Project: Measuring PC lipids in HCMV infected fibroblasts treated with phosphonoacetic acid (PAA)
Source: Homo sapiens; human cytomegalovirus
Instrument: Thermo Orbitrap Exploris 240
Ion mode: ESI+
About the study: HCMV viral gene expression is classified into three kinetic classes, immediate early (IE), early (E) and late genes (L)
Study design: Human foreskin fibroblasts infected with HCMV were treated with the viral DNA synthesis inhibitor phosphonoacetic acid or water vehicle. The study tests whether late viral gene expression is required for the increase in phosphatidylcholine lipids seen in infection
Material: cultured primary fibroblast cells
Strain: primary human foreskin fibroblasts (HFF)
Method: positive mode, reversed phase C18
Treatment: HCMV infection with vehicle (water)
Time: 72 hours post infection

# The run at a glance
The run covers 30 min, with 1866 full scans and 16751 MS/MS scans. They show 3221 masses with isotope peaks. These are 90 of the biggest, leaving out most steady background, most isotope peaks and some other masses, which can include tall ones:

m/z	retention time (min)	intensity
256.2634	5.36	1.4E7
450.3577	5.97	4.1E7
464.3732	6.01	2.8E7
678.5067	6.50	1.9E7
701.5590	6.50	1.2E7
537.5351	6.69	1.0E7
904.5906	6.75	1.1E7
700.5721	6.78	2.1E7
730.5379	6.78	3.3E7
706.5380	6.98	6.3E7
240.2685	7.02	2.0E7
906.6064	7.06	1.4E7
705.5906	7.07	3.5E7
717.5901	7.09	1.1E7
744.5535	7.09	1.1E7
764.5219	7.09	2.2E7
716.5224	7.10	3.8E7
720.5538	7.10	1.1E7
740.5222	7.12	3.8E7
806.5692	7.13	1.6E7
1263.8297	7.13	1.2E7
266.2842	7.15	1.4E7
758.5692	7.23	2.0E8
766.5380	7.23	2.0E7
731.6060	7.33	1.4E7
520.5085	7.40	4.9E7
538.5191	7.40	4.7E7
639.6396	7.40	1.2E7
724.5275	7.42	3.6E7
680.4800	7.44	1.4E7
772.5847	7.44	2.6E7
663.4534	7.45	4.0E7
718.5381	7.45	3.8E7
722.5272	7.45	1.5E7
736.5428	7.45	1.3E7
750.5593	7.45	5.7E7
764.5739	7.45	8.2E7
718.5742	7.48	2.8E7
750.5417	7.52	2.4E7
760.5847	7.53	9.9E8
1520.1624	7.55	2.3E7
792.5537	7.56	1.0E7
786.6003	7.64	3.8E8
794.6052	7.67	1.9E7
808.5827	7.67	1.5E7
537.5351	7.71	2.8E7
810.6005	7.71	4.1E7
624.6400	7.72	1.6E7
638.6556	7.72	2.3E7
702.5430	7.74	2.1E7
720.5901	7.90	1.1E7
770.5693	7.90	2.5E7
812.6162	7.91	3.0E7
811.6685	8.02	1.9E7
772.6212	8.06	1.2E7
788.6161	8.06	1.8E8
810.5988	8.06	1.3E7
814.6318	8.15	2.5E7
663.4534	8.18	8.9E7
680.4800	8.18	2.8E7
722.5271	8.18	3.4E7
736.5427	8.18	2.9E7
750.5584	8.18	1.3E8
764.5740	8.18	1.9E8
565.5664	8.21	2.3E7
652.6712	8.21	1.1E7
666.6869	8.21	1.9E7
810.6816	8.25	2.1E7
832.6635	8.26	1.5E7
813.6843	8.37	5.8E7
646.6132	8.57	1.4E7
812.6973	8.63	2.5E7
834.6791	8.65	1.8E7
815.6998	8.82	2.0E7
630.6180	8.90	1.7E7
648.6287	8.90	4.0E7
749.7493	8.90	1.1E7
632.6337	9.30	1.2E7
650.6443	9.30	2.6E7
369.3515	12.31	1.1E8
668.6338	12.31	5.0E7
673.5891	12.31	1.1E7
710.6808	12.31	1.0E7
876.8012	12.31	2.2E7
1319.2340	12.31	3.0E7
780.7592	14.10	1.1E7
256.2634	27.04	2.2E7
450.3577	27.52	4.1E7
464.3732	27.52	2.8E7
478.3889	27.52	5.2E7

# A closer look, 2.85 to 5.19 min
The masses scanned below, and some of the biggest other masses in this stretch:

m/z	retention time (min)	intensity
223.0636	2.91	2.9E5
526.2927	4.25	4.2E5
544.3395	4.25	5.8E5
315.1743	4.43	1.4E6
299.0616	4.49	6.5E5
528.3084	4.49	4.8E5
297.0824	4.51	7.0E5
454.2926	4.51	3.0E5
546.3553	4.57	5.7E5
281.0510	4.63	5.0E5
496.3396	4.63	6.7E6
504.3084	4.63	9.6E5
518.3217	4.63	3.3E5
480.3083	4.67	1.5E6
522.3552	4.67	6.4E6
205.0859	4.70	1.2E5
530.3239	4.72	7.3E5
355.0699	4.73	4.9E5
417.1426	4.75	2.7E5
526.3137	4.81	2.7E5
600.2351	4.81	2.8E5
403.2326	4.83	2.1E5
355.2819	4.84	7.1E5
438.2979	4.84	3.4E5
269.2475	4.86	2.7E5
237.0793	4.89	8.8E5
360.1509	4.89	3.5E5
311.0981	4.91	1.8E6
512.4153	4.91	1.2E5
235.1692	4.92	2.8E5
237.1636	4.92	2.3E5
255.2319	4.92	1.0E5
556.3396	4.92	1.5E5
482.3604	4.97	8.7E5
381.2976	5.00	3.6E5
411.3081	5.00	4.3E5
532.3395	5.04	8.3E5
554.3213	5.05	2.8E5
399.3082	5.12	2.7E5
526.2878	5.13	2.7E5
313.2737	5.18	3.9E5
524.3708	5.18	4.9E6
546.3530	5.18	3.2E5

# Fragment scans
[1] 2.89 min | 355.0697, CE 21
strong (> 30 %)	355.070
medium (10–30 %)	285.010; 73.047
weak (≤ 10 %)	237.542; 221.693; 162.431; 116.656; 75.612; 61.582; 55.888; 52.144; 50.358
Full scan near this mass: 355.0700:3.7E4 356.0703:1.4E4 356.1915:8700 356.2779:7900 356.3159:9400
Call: Reads as siloxane background ion. This scan alone may not settle the call. Confidence 0.93.

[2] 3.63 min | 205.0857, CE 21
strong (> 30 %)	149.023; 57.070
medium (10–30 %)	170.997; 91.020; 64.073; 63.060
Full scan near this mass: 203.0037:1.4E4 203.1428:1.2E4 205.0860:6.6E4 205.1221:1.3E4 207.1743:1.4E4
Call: Best ion formula, uncertain: C12H13O3+. Confidence 0.88.
Peaks: m/z 57.070 C4H9+; m/z 149.023 C8H5O3+

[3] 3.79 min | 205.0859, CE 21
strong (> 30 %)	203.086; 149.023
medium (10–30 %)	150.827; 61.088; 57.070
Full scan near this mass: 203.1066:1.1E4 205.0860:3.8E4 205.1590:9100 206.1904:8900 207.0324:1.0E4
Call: Best ion formula, uncertain: C12H13O3+.

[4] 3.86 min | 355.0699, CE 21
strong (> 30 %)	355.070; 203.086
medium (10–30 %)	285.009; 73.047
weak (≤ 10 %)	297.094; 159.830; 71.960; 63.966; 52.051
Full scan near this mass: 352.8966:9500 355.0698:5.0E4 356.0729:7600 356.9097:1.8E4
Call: Reads as siloxane background ion. Confidence 0.95.

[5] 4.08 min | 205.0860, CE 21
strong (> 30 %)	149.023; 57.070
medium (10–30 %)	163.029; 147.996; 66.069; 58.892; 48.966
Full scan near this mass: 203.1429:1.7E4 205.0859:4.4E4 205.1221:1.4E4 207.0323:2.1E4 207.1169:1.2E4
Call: The ion is C12H13O3+. Confidence 0.96.
Peaks: m/z 57.070 C4H9+; m/z 149.023 C8H5O3+

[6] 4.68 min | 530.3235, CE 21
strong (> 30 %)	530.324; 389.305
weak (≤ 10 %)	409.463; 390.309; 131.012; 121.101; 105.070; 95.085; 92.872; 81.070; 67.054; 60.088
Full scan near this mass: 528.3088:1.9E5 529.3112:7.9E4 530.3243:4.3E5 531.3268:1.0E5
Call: [M+H]+ of LPE 22:4, C27H48NO7P (rule-based lipid annotation).
Peaks: m/z 389.305 C25H41O3+; m/z 530.324 C27H49NO7P+ precursor

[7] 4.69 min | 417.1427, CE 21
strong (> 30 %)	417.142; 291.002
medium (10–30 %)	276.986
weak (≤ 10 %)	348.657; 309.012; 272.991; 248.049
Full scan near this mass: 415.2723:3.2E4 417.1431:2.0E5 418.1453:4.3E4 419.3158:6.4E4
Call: Candidate ion formulas, none certain: C17H26N2O8P+ 0.09. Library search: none.

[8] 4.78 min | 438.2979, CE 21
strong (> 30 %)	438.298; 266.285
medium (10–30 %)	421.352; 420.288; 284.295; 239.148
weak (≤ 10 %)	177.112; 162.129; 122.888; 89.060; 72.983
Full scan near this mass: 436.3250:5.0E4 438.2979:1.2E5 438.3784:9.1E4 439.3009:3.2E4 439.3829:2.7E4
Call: [M+H]+ of LPE O-16:1, C21H44NO6P. Confidence 0.91.
Peaks: m/z 266.285 C18H36N+; m/z 284.295 C18H38NO+; m/z 420.288 C21H43NO5P+; m/z 438.298 C21H45NO6P+ precursor

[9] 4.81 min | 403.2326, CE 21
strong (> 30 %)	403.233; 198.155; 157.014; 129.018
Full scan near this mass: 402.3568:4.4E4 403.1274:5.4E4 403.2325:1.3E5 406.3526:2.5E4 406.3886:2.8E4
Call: The ion is C20H35O8+. Confidence 0.92.
Peaks: m/z 129.018 C5H5O4+; m/z 157.014 C6H5O5+; m/z 403.233 C20H35O8+ precursor

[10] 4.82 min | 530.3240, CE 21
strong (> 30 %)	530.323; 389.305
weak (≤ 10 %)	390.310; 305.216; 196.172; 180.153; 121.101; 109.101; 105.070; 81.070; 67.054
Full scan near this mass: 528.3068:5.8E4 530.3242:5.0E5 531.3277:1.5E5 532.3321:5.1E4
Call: LPE 22:4, C27H48NO7P, [M+H]+; lysophosphatidylethanolamine by its class-specific fragments. The chain is known only by its carbons and double bonds.
Peaks: m/z 389.305 C25H41O3+; m/z 530.323 C27H49NO7P+ precursor

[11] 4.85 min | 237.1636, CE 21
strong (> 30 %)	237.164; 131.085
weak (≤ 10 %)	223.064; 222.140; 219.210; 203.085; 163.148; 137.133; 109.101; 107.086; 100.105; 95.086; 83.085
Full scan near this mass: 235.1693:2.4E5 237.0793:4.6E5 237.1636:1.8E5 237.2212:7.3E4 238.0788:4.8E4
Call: The ion is C18H21+. Confidence 0.99.
Structure candidates, most likely first: 0.08 1,1-bis(3,5-dimethylphenyl)ethanol, Cc1cc(C)cc(C(C)(O)c2cc(C)cc(C)c2)c1 as [M+H-H2O]+; 0.05 4-[1-(3,4-dimethylphenyl)ethenyl]-1,2-dimethylbenzene, C=C(c1ccc(C)c(C)c1)c1ccc(C)c(C)c1 as [M+H]+; 0.04 1-[1-(3,5-dimethylphenyl)ethenyl]-3,5-dimethylbenzene, C=C(c1cc(C)cc(C)c1)c1cc(C)cc(C)c1 as [M+H]+; 0.03 1,1-bis(2,5-dimethylphenyl)ethanol, Cc1ccc(C)c(C(C)(O)c2cc(C)ccc2C)c1 as [M+H-H2O]+; 0.80 other
Peaks: m/z 83.085 C6H11+; m/z 95.086 C7H11+; m/z 107.086 C8H11+; m/z 131.085 C10H11+; m/z 137.133 C10H17+; m/z 237.164 C18H21+ precursor

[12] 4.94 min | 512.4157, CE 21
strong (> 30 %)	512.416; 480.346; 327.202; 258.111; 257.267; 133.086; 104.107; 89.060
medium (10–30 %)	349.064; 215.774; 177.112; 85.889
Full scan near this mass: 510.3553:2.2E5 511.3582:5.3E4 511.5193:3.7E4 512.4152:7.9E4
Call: Best ion formula, uncertain: C26H58NO8+. The call may need more than this one scan. Confidence 0.82.
Peaks: m/z 89.060 C4H9O2+; m/z 133.086 C6H13O3+; m/z 177.112 C8H17O4+; m/z 327.202 C14H31O8+; m/z 512.416 C26H58NO8+ precursor

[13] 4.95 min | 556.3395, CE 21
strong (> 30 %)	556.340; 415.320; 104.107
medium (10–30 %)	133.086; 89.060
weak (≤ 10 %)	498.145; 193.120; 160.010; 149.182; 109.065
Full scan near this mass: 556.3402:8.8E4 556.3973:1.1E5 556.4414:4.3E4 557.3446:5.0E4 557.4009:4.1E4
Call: Tentatively the lipid LPE 24:5 (C29H50NO7P, [M+H]+). Confidence 0.57. The spectrum may be mixed.
Peaks: m/z 104.107 C5H14NO+; m/z 109.065 C7H9O+; m/z 415.320 C27H43O3+; m/z 556.340 C29H51NO7P+ precursor

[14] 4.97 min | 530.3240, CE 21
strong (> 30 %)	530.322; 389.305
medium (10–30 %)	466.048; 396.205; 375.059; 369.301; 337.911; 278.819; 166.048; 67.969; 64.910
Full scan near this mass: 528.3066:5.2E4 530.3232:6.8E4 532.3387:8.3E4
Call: Fragments are those of a lysophosphatidylethanolamine. Mass fits LPE 22:4, C27H48NO7P, as [M+H]+.
Peaks: m/z 369.301 C22H41O4+; m/z 389.305 C25H41O3+; m/z 530.322 C27H49NO7P+ precursor

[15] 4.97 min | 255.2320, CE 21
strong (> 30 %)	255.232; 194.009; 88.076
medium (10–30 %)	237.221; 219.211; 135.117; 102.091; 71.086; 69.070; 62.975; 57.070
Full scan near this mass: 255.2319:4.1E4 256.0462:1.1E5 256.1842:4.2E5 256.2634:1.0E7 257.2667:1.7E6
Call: Best ion formula, uncertain: C16H31O2+. The call may need more than this one scan.

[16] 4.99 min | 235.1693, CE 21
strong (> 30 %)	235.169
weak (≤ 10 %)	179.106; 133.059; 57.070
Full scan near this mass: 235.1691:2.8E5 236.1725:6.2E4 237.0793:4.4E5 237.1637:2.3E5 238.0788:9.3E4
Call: The ion is C15H23O2+. Confidence 0.99.
Structure candidates for C15H22O2 [M+H]+, most likely first: 0.28 3,5-Di-tert-butylsalicylaldehyde, CC(C)(C)c1cc(C=O)c(O)c(C(C)(C)C)c1; 0.15 3,5-Ditert-butyl-4-hydroxybenzaldehyde, CC(C)(C)c1cc(C=O)cc(C(C)(C)C)c1O; 0.03 6-tert-butyl-2,2,4-trimethyl-3H-1-benzofuran-5-ol, Cc1c(O)c(C(C)(C)C)cc2c1CC(C)(C)O2; 0.54 other
Peaks: m/z 57.070 C4H9+; m/z 179.106 C11H15O2+; m/z 235.169 C15H23O2+ precursor

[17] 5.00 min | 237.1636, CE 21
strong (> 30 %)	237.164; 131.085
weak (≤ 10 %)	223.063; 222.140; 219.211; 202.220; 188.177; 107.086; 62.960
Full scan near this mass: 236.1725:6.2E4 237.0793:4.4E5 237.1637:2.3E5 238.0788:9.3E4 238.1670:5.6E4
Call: The ion is C18H21+. Confidence 0.99.
Structure candidates, most likely first: 0.08 1,1-bis(3,5-dimethylphenyl)ethanol, Cc1cc(C)cc(C(C)(O)c2cc(C)cc(C)c2)c1 as [M+H-H2O]+; 0.05 4-[1-(3,4-dimethylphenyl)ethenyl]-1,2-dimethylbenzene, C=C(c1ccc(C)c(C)c1)c1ccc(C)c(C)c1 as [M+H]+; 0.04 1-[1-(3,5-dimethylphenyl)ethenyl]-3,5-dimethylbenzene, C=C(c1cc(C)cc(C)c1)c1cc(C)cc(C)c1 as [M+H]+; 0.03 1,1-bis(2,5-dimethylphenyl)ethanol, Cc1ccc(C)c(C(C)(O)c2cc(C)ccc2C)c1 as [M+H-H2O]+; 0.80 other
Peaks: m/z 107.086 C8H11+; m/z 131.085 C10H11+; m/z 222.140 C17H18+•; m/z 237.164 C18H21+ precursor

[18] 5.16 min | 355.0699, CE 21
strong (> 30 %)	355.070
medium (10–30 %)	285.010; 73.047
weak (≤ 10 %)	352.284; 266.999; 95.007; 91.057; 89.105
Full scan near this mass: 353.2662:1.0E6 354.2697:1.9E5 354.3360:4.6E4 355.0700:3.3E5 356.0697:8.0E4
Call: Reads as siloxane background ion. Confidence 0.95.

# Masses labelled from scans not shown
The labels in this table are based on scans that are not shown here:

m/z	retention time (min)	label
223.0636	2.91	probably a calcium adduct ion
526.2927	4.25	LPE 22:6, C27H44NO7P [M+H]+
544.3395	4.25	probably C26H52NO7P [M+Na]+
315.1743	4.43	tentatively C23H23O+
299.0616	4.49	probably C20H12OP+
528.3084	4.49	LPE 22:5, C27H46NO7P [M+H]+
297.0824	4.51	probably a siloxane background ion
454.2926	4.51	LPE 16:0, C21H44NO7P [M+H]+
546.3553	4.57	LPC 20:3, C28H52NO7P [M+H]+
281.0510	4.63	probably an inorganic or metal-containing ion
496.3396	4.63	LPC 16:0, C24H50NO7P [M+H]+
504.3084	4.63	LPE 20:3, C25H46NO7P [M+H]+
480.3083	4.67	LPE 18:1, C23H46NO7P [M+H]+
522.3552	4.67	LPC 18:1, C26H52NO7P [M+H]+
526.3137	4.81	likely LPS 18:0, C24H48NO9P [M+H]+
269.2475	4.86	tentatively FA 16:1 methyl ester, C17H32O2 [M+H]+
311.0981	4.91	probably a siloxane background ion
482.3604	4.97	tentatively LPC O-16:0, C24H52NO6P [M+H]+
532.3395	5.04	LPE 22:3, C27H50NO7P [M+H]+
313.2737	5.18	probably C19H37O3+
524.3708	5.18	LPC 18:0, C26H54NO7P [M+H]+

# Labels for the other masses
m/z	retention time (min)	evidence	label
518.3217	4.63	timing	probably [M+Na]+ of the molecule that gives 496.3396 (LPC 16:0)
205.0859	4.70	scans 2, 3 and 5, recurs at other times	tentatively C12H13O3+ (perhaps background, or a peak's tail)
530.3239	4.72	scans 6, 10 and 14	LPE 22:4, C27H48NO7P [M+H]+
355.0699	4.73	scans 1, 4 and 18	probably a siloxane background ion
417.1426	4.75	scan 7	not assigned
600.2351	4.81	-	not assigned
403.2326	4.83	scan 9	C20H35O8+
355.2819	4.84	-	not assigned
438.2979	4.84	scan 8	LPE O-16:1, C21H44NO6P [M+H]+
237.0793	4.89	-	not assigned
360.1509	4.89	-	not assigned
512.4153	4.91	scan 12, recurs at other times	tentatively C26H58NO8+ (perhaps background, or a peak's tail)
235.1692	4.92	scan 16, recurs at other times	C15H23O2+ (perhaps background, or a peak's tail)
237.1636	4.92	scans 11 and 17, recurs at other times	C18H21+ (perhaps background, or a peak's tail)
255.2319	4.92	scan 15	tentatively C16H31O2+
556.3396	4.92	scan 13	tentatively LPE 24:5, C29H50NO7P [M+H]+ (the spectrum may be mixed)
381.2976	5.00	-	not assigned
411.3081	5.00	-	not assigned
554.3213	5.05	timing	probably [M+Na]+ of the molecule that gives 532.3395 (LPE 22:3)
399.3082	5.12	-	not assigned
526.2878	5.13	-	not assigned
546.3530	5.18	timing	probably [M+Na]+ of the molecule that gives 524.3708 (LPC 18:0)

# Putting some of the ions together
- At 4.63 min, 2 masses probably come from one molecule, LPC 16:0 (C24H50NO7P): 496.3396 [M+H]+ and 518.3217 [M+Na]+.
- At 5.04 min, 2 masses probably come from one molecule, LPE 22:3 (C27H50NO7P): 532.3395 [M+H]+ and 554.3213 [M+Na]+.
- At 5.18 min, 2 masses probably come from one molecule, LPC 18:0 (C26H54NO7P): 524.3708 [M+H]+ and 546.3530 [M+Na]+.